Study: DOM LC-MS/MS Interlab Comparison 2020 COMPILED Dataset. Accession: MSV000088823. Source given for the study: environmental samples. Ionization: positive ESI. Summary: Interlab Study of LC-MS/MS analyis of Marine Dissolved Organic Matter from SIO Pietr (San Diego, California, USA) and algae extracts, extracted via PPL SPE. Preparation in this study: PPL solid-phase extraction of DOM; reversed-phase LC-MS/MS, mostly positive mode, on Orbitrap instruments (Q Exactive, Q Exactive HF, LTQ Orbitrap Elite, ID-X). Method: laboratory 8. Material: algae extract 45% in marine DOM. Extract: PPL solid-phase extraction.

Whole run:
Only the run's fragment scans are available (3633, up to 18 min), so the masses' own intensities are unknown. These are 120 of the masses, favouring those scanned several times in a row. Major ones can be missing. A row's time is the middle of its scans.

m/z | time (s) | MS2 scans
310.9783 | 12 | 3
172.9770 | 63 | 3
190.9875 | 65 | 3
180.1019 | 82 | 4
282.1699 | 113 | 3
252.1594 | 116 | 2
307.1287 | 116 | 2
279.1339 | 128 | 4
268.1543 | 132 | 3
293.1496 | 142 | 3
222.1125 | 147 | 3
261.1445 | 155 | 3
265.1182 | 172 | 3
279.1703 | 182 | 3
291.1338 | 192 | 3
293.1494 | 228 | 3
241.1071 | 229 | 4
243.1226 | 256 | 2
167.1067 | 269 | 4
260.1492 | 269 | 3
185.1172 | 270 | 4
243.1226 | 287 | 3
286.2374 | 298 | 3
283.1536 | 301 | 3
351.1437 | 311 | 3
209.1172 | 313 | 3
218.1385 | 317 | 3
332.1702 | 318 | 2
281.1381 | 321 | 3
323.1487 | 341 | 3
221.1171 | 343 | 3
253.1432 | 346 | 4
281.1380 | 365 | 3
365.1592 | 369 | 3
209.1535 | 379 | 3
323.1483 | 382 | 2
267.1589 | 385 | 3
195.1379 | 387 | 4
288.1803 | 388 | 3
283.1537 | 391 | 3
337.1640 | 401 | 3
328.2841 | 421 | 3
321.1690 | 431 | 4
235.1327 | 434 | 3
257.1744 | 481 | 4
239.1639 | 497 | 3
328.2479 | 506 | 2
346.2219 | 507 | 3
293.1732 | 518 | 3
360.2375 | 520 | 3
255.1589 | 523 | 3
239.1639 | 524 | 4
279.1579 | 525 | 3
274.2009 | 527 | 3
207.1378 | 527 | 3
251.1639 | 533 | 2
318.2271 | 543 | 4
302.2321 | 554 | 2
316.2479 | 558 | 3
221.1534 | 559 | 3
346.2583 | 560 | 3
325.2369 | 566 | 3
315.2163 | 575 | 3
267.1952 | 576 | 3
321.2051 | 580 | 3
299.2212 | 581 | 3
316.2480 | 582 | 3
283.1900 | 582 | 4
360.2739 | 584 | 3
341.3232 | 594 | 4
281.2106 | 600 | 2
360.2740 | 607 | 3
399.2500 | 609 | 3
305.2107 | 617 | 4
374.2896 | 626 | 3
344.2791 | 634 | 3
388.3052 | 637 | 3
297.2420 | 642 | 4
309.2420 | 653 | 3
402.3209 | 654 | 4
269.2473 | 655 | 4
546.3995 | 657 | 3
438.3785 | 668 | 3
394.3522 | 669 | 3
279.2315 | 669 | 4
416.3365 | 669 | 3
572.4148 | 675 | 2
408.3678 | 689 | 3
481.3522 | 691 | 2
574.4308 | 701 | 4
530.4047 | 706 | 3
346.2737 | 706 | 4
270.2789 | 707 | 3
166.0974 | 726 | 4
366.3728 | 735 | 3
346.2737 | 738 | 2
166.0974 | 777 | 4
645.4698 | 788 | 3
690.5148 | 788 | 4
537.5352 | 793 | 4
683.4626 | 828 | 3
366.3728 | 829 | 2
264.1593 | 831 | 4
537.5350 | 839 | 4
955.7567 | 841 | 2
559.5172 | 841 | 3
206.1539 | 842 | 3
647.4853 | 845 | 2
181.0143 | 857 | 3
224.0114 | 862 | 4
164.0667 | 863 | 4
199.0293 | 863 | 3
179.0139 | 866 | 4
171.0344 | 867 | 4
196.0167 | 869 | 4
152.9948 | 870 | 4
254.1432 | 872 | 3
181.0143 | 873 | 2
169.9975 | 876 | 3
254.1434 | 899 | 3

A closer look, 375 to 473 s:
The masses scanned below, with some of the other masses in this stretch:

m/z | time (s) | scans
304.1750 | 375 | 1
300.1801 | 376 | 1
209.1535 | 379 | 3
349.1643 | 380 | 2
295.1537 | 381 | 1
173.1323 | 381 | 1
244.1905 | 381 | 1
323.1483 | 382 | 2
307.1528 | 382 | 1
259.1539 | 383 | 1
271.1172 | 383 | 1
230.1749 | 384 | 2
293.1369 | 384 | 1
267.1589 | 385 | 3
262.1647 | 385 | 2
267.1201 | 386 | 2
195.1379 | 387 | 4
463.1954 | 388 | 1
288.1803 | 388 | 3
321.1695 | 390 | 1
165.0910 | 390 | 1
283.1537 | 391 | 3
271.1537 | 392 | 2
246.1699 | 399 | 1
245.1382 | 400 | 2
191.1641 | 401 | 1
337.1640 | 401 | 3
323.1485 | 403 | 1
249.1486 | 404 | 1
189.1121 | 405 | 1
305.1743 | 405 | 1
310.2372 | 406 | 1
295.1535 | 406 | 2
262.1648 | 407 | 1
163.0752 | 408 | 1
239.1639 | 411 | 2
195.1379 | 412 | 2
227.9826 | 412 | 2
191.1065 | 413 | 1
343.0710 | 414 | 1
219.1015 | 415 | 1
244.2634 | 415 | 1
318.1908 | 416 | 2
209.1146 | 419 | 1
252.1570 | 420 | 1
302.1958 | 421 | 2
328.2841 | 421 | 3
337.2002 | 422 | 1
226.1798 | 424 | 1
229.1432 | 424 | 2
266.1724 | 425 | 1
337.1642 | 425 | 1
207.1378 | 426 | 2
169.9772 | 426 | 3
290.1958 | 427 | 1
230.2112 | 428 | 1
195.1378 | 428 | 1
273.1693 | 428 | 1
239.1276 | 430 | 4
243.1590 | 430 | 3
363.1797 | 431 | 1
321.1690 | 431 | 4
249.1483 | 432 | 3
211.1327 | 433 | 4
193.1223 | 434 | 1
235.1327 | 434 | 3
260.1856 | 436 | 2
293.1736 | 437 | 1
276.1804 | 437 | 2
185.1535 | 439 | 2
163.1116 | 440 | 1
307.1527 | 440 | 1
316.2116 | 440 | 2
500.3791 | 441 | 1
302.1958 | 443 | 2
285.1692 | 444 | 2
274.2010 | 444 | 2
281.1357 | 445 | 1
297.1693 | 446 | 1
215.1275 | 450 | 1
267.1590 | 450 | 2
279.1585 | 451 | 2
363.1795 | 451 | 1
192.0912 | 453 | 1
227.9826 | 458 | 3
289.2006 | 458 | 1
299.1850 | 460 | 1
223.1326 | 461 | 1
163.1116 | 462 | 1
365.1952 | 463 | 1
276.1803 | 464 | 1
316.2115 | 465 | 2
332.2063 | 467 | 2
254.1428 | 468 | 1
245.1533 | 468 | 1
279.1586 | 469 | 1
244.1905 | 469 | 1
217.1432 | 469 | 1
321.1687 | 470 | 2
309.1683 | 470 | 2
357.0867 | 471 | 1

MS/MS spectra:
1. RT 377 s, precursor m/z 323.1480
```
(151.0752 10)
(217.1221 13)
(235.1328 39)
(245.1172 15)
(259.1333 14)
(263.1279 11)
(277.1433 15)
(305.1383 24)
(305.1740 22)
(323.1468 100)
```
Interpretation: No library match. No confident formula. Mass differences fit H2O to 305.1383, CH2O2 to 277.1433, C2H4O2 to 263.1279, CH2O2 + H2O to 259.1333.

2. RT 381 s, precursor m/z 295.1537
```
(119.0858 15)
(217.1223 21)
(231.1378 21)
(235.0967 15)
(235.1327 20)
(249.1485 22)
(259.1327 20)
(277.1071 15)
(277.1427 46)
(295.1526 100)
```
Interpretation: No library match. No confident formula. Mass differences fit H2O to 277.1427, 2 H2O to 259.1327, CH2O2 to 249.1485, CH2O2 + H2O to 231.1378. Low-mass fragments fit 119.0858 C9H11+.

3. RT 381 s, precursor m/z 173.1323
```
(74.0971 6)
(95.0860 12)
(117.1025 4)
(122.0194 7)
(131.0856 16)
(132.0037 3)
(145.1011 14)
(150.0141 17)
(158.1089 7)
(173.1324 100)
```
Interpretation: Composition C13H17+; not identified further.
Possible structures (probability):
4,6,7-trimethyl-1,2,3,4-tetrahydronaphthalen-1-ol, Cc1cc2c(cc1C)C(O)CCC2C as [M+H-H2O]+ (0.09)
2,2,4,7-tetramethyl-1,3-dihydroinden-1-ol, Cc1ccc(C)c2c1CC(C)(C)C2O as [M+H-H2O]+ (0.04)
1,1,6-Trimethyl-1,2-dihydronaphthalene, Cc1ccc2c(c1)C=CCC2(C)C as [M+H]+ (0.03)
other (0.84)
Fragment ions:
173.1324 = C13H17+ precursor
158.1089 = C12H14+•
145.1011 = C11H13+ (loss of C2H4)
131.0856 = C10H11+ (loss of C3H6)
95.0860 = C7H11+ (loss of C6H6)

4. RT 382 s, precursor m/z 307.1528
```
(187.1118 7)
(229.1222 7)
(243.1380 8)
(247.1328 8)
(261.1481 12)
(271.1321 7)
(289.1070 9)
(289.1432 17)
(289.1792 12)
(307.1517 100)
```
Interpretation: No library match. No confident formula. Mass differences fit H2O to 289.1432, CH2O2 to 261.1481, C2H4O2 to 247.1328, CH2O2 + H2O to 243.1380.

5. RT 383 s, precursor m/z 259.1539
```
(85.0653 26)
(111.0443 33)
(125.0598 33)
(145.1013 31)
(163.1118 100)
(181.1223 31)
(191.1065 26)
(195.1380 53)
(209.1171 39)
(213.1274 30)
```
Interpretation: C13H23O5+; most likely C13H22O5 as [M+H]+. No structure assigned.
Fragment ions:
209.1171 = C12H17O3+
195.1380 = C12H19O2+ (loss of CH2O2 + H2O)
191.1065 = C12H15O2+
181.1223 = C11H17O2+ (loss of C2H6O3)
163.1118 = C11H15O+
145.1013 = C11H13+
125.0598 = C7H9O2+
111.0443 = C6H7O2+
85.0653 = C5H9O+

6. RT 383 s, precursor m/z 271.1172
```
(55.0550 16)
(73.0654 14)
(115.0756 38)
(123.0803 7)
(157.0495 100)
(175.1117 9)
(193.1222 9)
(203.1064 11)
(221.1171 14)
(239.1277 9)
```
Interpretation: Tentative composition C13H19O6+.
Fragment ions:
193.1222 = C12H17O2+ (loss of CH2O4)
175.1117 = C12H15O+ (loss of CH4O5)
157.0495 = C7H9O4+
123.0803 = C8H11O+
115.0756 = C6H11O2+
73.0654 = C4H9O+
55.0550 = C4H7+

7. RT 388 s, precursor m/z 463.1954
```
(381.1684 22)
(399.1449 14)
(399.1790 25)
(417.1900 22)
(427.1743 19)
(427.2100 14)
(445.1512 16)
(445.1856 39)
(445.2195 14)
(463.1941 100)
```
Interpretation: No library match. Candidate ion formulas, none certain: C22H32NaO9+ 0.08. Mass differences fit H2O to 445.1856, 2 H2O to 427.1743, CH2O2 to 417.1900.

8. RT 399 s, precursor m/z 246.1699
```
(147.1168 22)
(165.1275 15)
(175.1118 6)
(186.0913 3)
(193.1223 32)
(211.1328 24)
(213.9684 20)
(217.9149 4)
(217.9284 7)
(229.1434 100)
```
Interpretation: Tentatively the lipid FA 12:2;O2 (C12H20O4, [M+NH4]+).
Fragment ions:
229.1434 = C12H21O4+ (loss of NH3)
211.1328 = C12H19O3+ (loss of H2O + NH3)
193.1223 = C12H17O2+ (loss of 2 H2O + NH3)
175.1118 = C12H15O+
165.1275 = C11H17O+
147.1168 = C11H15+

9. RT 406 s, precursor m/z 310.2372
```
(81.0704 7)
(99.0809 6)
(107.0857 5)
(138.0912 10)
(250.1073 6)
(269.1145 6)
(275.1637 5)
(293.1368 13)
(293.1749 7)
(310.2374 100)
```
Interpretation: Tentative composition C18H32NO3+.

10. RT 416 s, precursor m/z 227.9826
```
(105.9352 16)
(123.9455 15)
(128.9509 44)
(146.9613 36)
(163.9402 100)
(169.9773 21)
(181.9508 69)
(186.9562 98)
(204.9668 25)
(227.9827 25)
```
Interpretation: Likely inorganic or metal-containing ion.

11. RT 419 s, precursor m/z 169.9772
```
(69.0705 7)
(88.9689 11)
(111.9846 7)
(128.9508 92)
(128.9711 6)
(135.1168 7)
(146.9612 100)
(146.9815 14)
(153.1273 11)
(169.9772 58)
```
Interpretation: Likely inorganic or metal-containing ion.

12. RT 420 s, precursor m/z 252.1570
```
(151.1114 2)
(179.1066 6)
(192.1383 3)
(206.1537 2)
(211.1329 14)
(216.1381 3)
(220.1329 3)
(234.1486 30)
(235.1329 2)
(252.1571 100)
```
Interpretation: Composition C12H23NNaO3+; not identified further. Another ion of the same compound would help confirm this.

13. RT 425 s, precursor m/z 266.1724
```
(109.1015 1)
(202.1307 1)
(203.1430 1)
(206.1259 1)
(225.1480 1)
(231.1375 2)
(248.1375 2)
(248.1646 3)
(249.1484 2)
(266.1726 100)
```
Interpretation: Composition C13H25NNaO3+; not identified further. Another ion of the same compound would help confirm this.

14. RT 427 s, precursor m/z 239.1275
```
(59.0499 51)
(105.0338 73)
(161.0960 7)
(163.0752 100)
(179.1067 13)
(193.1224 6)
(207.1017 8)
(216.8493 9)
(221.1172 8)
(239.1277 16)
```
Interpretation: C13H19O4+; most likely C13H18O4 as [M+H]+. No structure assigned.
Possible structures for C13H18O4 [M+H]+ (probability):
1-(2-hydroxypropoxy)propan-2-yl benzoate, CC(O)COCC(C)OC(=O)c1ccccc1 (0.10)
other (0.90)
Fragment ions:
239.1277 = C13H19O4+ precursor
221.1172 = C13H17O3+ (loss of H2O)
207.1017 = C12H15O3+ (loss of CH4O)
193.1224 = C12H17O2+ (loss of CH2O2)
179.1067 = C11H15O2+ (loss of C2H4O2)
163.0752 = C10H11O2+ (loss of C3H8O2)
161.0960 = C11H13O+ (loss of C2H6O3)
105.0338 = C7H5O+
59.0499 = C3H7O+

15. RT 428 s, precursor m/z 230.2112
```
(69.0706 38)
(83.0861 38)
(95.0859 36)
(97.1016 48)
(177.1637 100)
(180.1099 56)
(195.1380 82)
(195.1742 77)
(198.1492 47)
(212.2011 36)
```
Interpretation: C13H28NO2+; most likely C13H27NO2 as [M+H]+. No structure assigned.
Possible structures for C13H27NO2 [M+H]+ (probability):
NC(=O)CCCCCCCCCCCCO (in silico) (0.07)
13-amino-tridecanoic acid, NCCCCCCCCCCCCC(=O)O (0.05)
12-aminotridecanoic acid, CC(N)CCCCCCCCCCC(=O)O (0.05)
other (0.83)
Fragment ions:
212.2011 = C13H26NO+ (loss of H2O)
195.1742 = C13H23O+ (loss of H2O + NH3)
177.1637 = C13H21+ (loss of 2 H2O + NH3)
97.1016 = C7H13+
95.0859 = C7H11+
83.0861 = C6H11+
69.0706 = C5H9+

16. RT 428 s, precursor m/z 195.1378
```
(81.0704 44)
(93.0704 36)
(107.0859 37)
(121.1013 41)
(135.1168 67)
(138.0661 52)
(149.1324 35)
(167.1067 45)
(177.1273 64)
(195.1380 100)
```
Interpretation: Composition C12H19O2+; not identified further. May be an in-source fragment.
Fragment ions:
195.1380 = C12H19O2+ precursor
177.1273 = C12H17O+ (loss of H2O)
167.1067 = C10H15O2+ (loss of C2H4)
149.1324 = C11H17+ (loss of CH2O2)
135.1168 = C10H15+ (loss of C2H4O2)
121.1013 = C9H13+ (loss of C3H6O2)
107.0859 = C8H11+ (loss of C4H8O2)
93.0704 = C7H9+
81.0704 = C6H9+

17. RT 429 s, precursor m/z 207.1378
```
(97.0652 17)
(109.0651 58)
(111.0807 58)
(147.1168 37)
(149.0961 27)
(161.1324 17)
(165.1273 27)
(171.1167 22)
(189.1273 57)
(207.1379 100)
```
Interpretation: Composition C13H19O2+; not identified further.
Fragment ions:
207.1379 = C13H19O2+ precursor
189.1273 = C13H17O+ (loss of H2O)
171.1167 = C13H15+ (loss of 2 H2O)
165.1273 = C11H17O+ (loss of C2H2O)
161.1324 = C12H17+ (loss of CH2O2)
149.0961 = C10H13O+ (loss of C3H6O)
147.1168 = C11H15+ (loss of C2H4O2)
111.0807 = C7H11O+ (loss of C6H8O)
109.0651 = C7H9O+ (loss of C6H10O)
97.0652 = C6H9O+

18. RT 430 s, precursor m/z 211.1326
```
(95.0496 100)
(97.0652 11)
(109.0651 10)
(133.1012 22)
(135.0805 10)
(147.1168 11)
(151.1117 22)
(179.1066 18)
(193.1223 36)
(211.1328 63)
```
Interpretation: Composition C12H19O3+; not identified further.
Fragment ions:
211.1328 = C12H19O3+ precursor
193.1223 = C12H17O2+ (loss of H2O)
179.1066 = C11H15O2+ (loss of CH4O)
151.1117 = C10H15O+ (loss of C2H4O2)
147.1168 = C11H15+ (loss of CH2O2 + H2O)
135.0805 = C9H11O+ (loss of C3H8O2)
133.1012 = C10H13+ (loss of C2H6O3)
109.0651 = C7H9O+
97.0652 = C6H9O+
95.0496 = C6H7O+

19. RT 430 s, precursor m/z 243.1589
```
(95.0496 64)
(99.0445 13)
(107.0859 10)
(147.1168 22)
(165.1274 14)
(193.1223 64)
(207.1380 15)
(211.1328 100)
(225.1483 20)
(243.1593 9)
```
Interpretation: Composition C13H23O4+; not identified further.
Fragment ions:
243.1593 = C13H23O4+ precursor
225.1483 = C13H21O3+ (loss of H2O)
211.1328 = C12H19O3+ (loss of CH4O)
207.1380 = C13H19O2+ (loss of 2 H2O)
193.1223 = C12H17O2+
165.1274 = C11H17O+ (loss of C2H6O3)
147.1168 = C11H15+
107.0859 = C8H11+
99.0445 = C5H7O2+
95.0496 = C6H7O+

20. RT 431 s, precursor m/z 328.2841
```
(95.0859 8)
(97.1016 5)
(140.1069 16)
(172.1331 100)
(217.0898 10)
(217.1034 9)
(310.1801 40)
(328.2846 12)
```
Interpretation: Composition C19H38NO3+; not identified further.
Fragment ions:
328.2846 = C19H38NO3+ precursor
172.1331 = C9H18NO2+
140.1069 = C8H14NO+
97.1016 = C7H13+
95.0859 = C7H11+

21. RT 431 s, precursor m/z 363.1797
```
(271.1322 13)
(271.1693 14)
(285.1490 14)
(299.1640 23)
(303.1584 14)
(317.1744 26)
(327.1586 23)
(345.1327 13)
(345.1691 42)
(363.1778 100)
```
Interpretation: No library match. No confident formula. Mass differences fit H2O to 345.1691, 2 H2O to 327.1586, CH2O2 to 317.1744, CH2O2 + H2O to 299.1640.

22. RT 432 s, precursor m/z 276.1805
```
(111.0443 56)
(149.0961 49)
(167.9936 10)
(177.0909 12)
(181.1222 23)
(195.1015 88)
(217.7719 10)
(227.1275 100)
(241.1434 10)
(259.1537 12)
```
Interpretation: Composition C13H26NO5+; not identified further.
Fragment ions:
259.1537 = C13H23O5+ (loss of NH3)
241.1434 = C13H21O4+ (loss of H2O + NH3)
227.1275 = C12H19O4+
195.1015 = C11H15O3+
181.1222 = C11H17O2+
177.0909 = C11H13O2+
149.0961 = C10H13O+
111.0443 = C6H7O2+

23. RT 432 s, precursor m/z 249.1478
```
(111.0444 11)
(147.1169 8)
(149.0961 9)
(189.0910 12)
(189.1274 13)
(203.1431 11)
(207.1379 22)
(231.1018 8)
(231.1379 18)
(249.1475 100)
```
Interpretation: Formula C15H20O3, ion [M+H]+. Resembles Terrecyclic Acid (C=C1C(=O)CC2C3CCC(C(=O)O)C12CC3(C)C) but not peak for peak; possibly an isomer.
Fragment ions:
249.1475 = C15H21O3+ precursor
231.1379 = C15H19O2+ (loss of H2O)
207.1379 = C13H19O2+ (loss of C2H2O)
203.1431 = C14H19O+ (loss of CH2O2)
189.1274 = C13H17O+ (loss of C2H4O2)
147.1169 = C11H15+

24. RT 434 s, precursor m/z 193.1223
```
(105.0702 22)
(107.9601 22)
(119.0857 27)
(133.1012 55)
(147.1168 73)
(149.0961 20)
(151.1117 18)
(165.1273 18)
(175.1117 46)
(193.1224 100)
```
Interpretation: Composition C12H17O2+; not identified further.
Fragment ions:
193.1224 = C12H17O2+ precursor
175.1117 = C12H15O+ (loss of H2O)
165.1273 = C11H17O+ (loss of CO)
151.1117 = C10H15O+ (loss of C2H2O)
149.0961 = C10H13O+ (loss of C2H4O)
147.1168 = C11H15+ (loss of CH2O2)
133.1012 = C10H13+ (loss of C2H4O2)
119.0857 = C9H11+ (loss of C3H6O2)
105.0702 = C8H9+ (loss of C4H8O2)

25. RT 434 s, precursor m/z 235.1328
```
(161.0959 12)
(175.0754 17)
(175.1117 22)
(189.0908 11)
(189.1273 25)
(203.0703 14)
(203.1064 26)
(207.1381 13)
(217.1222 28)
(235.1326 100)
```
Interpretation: C14H19O3+; most likely C14H18O3 as [M+H]+. No structure assigned.
Fragment ions:
235.1326 = C14H19O3+ precursor
217.1222 = C14H17O2+ (loss of H2O)
207.1381 = C13H19O2+ (loss of CO)
203.1064 = C13H15O2+ (loss of CH4O)
189.1273 = C13H17O+ (loss of CH2O2)
189.0908 = C12H13O2+ (loss of C2H6O)
175.1117 = C12H15O+ (loss of C2H4O2)
175.0754 = C11H11O2+ (loss of C3H8O)
161.0959 = C11H13O+ (loss of C3H6O2)

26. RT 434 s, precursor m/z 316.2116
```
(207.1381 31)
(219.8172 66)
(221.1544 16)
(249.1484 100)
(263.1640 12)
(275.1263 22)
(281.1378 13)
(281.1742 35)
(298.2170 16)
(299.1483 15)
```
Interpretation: Composition C16H30NO5+; not identified further.
Possible structures for C16H26O5 [M+NH4]+ (probability):
Artemether, COC1OC2OC3(C)CCC4C(C)CCC(C1C)C24OO3 (0.34)
COC(=O)C(C)C1CCC(C)C(CCC(C)=O)C1C(=O)O (0.10)
other (0.56)
Fragment ions:
281.1742 = C16H25O4+ (loss of H2O + NH3)
263.1640 = C16H23O3+ (loss of 2 H2O + NH3)
249.1484 = C15H21O3+
221.1544 = C14H21O2+
207.1381 = C13H19O2+

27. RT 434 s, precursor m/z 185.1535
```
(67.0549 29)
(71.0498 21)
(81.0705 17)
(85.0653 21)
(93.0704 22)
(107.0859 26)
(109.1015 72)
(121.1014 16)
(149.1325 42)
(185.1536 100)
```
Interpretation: C11H21O2+; most likely C11H20O2 as [M+H]+. No structure assigned.
Fragment ions:
185.1536 = C11H21O2+ precursor
149.1325 = C11H17+ (loss of 2 H2O)
121.1014 = C9H13+
109.1015 = C8H13+ (loss of C3H8O2)
107.0859 = C8H11+
93.0704 = C7H9+
85.0653 = C5H9O+
81.0705 = C6H9+
71.0498 = C4H7O+
67.0549 = C5H7+

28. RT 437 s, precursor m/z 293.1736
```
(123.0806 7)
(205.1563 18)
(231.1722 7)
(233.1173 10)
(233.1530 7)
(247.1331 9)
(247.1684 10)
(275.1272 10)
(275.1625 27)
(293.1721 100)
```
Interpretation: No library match. No confident formula. Mass differences fit CH2O2 to 247.1684, C2H6O to 247.1331, C2H4O2 to 233.1530. Low-mass fragments fit 123.0806 C8H11O+.

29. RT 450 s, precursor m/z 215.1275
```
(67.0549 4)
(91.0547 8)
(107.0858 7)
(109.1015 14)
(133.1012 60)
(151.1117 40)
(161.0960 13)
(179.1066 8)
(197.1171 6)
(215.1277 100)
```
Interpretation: Composition C11H19O4+; not identified further.
Fragment ions:
215.1277 = C11H19O4+ precursor
197.1171 = C11H17O3+ (loss of H2O)
179.1066 = C11H15O2+ (loss of 2 H2O)
161.0960 = C11H13O+ (loss of 3 H2O)
151.1117 = C10H15O+ (loss of CH2O2 + H2O)
133.1012 = C10H13+
109.1015 = C8H13+
107.0858 = C8H11+
91.0547 = C7H7+
67.0549 = C5H7+

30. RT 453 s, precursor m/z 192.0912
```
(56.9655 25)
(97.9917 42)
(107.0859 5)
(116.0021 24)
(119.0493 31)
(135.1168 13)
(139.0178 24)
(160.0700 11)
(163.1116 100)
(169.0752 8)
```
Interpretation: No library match. No confident formula.

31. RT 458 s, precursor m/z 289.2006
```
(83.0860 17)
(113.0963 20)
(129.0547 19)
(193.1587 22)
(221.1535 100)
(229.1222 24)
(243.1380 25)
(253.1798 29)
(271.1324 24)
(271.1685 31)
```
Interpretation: C15H29O5+; most likely C15H28O5 as [M+H]+. No structure assigned. This scan alone may not settle the call.
Fragment ions:
253.1798 = C15H25O3+ (loss of 2 H2O)
221.1535 = C14H21O2+
193.1587 = C13H21O+
129.0547 = C6H9O3+
113.0963 = C7H13O+
83.0860 = C6H11+

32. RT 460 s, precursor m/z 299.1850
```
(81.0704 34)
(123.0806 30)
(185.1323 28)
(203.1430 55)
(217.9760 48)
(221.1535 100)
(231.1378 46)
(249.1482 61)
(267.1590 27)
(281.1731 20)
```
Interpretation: C16H27O5+; most likely C16H26O5 as [M+H]+. No structure assigned.
Fragment ions:
267.1590 = C15H23O4+ (loss of CH4O)
249.1482 = C15H21O3+
231.1378 = C15H19O2+
221.1535 = C14H21O2+ (loss of C2H6O3)
203.1430 = C14H19O+
185.1323 = C14H17+
123.0806 = C8H11O+
81.0704 = C6H9+

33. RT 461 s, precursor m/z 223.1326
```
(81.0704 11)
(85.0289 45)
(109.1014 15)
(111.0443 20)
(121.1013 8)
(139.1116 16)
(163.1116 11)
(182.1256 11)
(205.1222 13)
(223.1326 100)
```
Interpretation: Composition C13H19O3+; not identified further.
Fragment ions:
223.1326 = C13H19O3+ precursor
205.1222 = C13H17O2+ (loss of H2O)
163.1116 = C11H15O+ (loss of C2H4O2)
139.1116 = C9H15O+ (loss of C4H4O2)
121.1013 = C9H13+
111.0443 = C6H7O2+
109.1014 = C8H13+
85.0289 = C4H5O2+
81.0704 = C6H9+

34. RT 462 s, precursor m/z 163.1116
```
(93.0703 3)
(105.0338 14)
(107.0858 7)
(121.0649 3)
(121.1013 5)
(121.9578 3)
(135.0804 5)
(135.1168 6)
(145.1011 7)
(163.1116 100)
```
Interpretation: Composition C11H15O+; not identified further.
Fragment ions:
163.1116 = C11H15O+ precursor
145.1011 = C11H13+ (loss of H2O)
135.1168 = C10H15+ (loss of CO)
135.0804 = C9H11O+ (loss of C2H4)
121.1013 = C9H13+ (loss of C2H2O)
121.0649 = C8H9O+ (loss of C3H6)
107.0858 = C8H11+ (loss of C3H4O)
105.0338 = C7H5O+ (loss of C4H10)
93.0703 = C7H9+ (loss of C4H6O)

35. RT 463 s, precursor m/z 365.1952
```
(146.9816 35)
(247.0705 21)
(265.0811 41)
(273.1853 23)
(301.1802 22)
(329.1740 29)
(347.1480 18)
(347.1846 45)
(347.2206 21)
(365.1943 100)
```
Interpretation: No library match. No confident formula. Mass differences fit H2O to 347.1846, 2 H2O to 329.1740, CH2O2 + H2O to 301.1802.

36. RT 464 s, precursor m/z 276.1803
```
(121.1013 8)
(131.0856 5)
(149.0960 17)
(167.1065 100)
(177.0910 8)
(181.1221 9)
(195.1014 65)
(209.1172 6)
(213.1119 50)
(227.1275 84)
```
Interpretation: Composition C13H26NO5+; not identified further.
Fragment ions:
227.1275 = C12H19O4+
213.1119 = C11H17O4+
209.1172 = C12H17O3+
195.1014 = C11H15O3+
181.1221 = C11H17O2+
177.0910 = C11H13O2+
167.1065 = C10H15O2+
149.0960 = C10H13O+
131.0856 = C10H11+
121.1013 = C9H13+

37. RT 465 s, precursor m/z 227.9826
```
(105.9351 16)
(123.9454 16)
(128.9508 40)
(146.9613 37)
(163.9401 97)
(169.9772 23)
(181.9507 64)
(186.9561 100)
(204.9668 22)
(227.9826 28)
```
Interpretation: Likely inorganic or metal-containing ion.

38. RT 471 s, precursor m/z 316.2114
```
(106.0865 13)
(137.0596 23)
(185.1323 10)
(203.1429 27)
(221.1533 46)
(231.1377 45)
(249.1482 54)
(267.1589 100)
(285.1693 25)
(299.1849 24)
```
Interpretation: Comes out with scan 32, and the two masses fit one molecule, C16H26O5, as [M+H]+ there and [M+NH4]+ here. The ion is then C16H30NO5+.
Fragment ions:
299.1849 = C16H27O5+ (loss of NH3)
285.1693 = C15H25O5+ (loss of CH5N)
267.1589 = C15H23O4+
249.1482 = C15H21O3+
231.1377 = C15H19O2+
221.1533 = C14H21O2+
203.1429 = C14H19O+
185.1323 = C14H17+
137.0596 = C8H9O2+

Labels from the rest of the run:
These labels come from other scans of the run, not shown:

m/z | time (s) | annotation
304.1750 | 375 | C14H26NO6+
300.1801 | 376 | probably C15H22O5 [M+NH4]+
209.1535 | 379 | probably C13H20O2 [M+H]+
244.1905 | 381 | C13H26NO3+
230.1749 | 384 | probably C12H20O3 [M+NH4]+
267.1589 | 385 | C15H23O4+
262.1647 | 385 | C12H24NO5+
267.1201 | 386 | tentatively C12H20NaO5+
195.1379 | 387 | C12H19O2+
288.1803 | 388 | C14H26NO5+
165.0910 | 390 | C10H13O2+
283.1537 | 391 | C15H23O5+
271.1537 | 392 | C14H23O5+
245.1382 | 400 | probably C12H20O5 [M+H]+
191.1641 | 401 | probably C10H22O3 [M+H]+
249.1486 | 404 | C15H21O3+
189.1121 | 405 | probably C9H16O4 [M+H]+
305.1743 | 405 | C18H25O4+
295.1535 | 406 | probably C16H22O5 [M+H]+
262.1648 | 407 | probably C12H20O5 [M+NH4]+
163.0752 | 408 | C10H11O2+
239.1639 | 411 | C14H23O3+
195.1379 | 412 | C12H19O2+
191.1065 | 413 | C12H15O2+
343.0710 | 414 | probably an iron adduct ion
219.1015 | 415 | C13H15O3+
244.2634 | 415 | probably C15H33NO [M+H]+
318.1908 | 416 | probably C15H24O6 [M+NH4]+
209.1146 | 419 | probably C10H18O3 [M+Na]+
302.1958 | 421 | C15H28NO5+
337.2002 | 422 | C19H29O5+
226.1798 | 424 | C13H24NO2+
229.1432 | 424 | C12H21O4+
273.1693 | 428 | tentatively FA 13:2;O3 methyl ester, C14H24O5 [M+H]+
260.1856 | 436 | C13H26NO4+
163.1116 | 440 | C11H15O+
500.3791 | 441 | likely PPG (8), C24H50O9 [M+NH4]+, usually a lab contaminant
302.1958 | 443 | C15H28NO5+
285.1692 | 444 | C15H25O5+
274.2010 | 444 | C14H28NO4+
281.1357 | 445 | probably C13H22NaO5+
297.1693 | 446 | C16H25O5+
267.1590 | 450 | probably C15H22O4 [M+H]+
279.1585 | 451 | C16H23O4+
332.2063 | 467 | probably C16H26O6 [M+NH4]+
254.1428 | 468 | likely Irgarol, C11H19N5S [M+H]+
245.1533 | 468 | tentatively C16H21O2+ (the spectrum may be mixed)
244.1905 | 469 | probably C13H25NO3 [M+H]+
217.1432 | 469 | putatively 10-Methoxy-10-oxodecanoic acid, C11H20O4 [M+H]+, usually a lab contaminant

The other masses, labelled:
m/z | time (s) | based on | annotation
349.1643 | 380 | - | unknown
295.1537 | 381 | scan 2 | unknown
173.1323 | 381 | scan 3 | C13H17+
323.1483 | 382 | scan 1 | unknown
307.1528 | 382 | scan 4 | unknown
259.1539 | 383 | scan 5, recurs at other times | probably C13H22O5 [M+H]+ (perhaps background, or a peak's tail)
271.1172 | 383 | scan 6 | tentatively C13H19O6+
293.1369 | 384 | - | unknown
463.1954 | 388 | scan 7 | unknown
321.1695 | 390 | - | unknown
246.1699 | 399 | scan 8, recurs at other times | tentatively FA 12:2;O2, C12H20O4 [M+NH4]+ (perhaps background, or a peak's tail)
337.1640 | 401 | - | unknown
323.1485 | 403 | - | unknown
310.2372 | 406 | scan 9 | tentatively C18H32NO3+
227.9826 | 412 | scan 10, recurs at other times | probably an inorganic or metal-containing ion (perhaps background, or a peak's tail)
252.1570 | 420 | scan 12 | probably C12H23NNaO3+
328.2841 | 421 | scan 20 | C19H38NO3+
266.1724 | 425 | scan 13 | probably C13H25NNaO3+
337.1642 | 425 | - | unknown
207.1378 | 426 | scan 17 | C13H19O2+
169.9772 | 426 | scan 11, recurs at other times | probably an inorganic or metal-containing ion (perhaps background, or a peak's tail)
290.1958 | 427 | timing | probably [M+NH4]+ of the molecule that gives 273.1693 (tentatively FA 13:2;O3 methyl ester)
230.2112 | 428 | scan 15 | probably C13H27NO2 [M+H]+
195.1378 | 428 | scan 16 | C12H19O2+
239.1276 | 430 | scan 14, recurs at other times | probably C13H18O4 [M+H]+ (perhaps background, or a peak's tail)
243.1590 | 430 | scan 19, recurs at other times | C13H23O4+ (perhaps background, or a peak's tail)
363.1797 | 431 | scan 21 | unknown
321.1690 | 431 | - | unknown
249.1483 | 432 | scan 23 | tentatively Terrecyclic Acid or an isomer, C15H20O3 [M+H]+
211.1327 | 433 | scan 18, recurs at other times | C12H19O3+ (perhaps background, or a peak's tail)
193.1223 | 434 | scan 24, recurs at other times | C12H17O2+ (perhaps background, or a peak's tail)
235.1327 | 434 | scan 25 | probably C14H18O3 [M+H]+
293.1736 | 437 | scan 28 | unknown
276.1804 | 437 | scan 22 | C13H26NO5+
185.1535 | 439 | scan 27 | probably C11H20O2 [M+H]+
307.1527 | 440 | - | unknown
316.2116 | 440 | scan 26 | C16H30NO5+
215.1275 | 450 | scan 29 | C11H19O4+
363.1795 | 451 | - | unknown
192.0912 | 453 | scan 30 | unknown
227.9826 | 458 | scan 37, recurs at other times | probably an inorganic or metal-containing ion (perhaps background, or a peak's tail)
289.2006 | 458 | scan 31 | probably C15H28O5 [M+H]+
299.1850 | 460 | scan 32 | probably C16H26O5 [M+H]+
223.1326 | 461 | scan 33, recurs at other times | C13H19O3+ (perhaps background, or a peak's tail)
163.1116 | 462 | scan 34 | C11H15O+
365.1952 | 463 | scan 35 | unknown
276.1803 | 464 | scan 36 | C13H26NO5+
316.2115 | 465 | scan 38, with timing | probably [M+NH4]+ of the molecule that gives 299.1850 (C16H26O5)
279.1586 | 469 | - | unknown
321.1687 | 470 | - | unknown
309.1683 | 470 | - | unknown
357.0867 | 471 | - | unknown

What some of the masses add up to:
- At 428 s, 2 masses probably come from one molecule, tentatively FA 13:2;O3 methyl ester (C14H24O5): 273.1693 [M+H]+ and 290.1958 [M+NH4]+.
- At 460 s, 2 masses probably come from one molecule, C16H26O5: 299.1850 [M+H]+ and 316.2115 [M+NH4]+.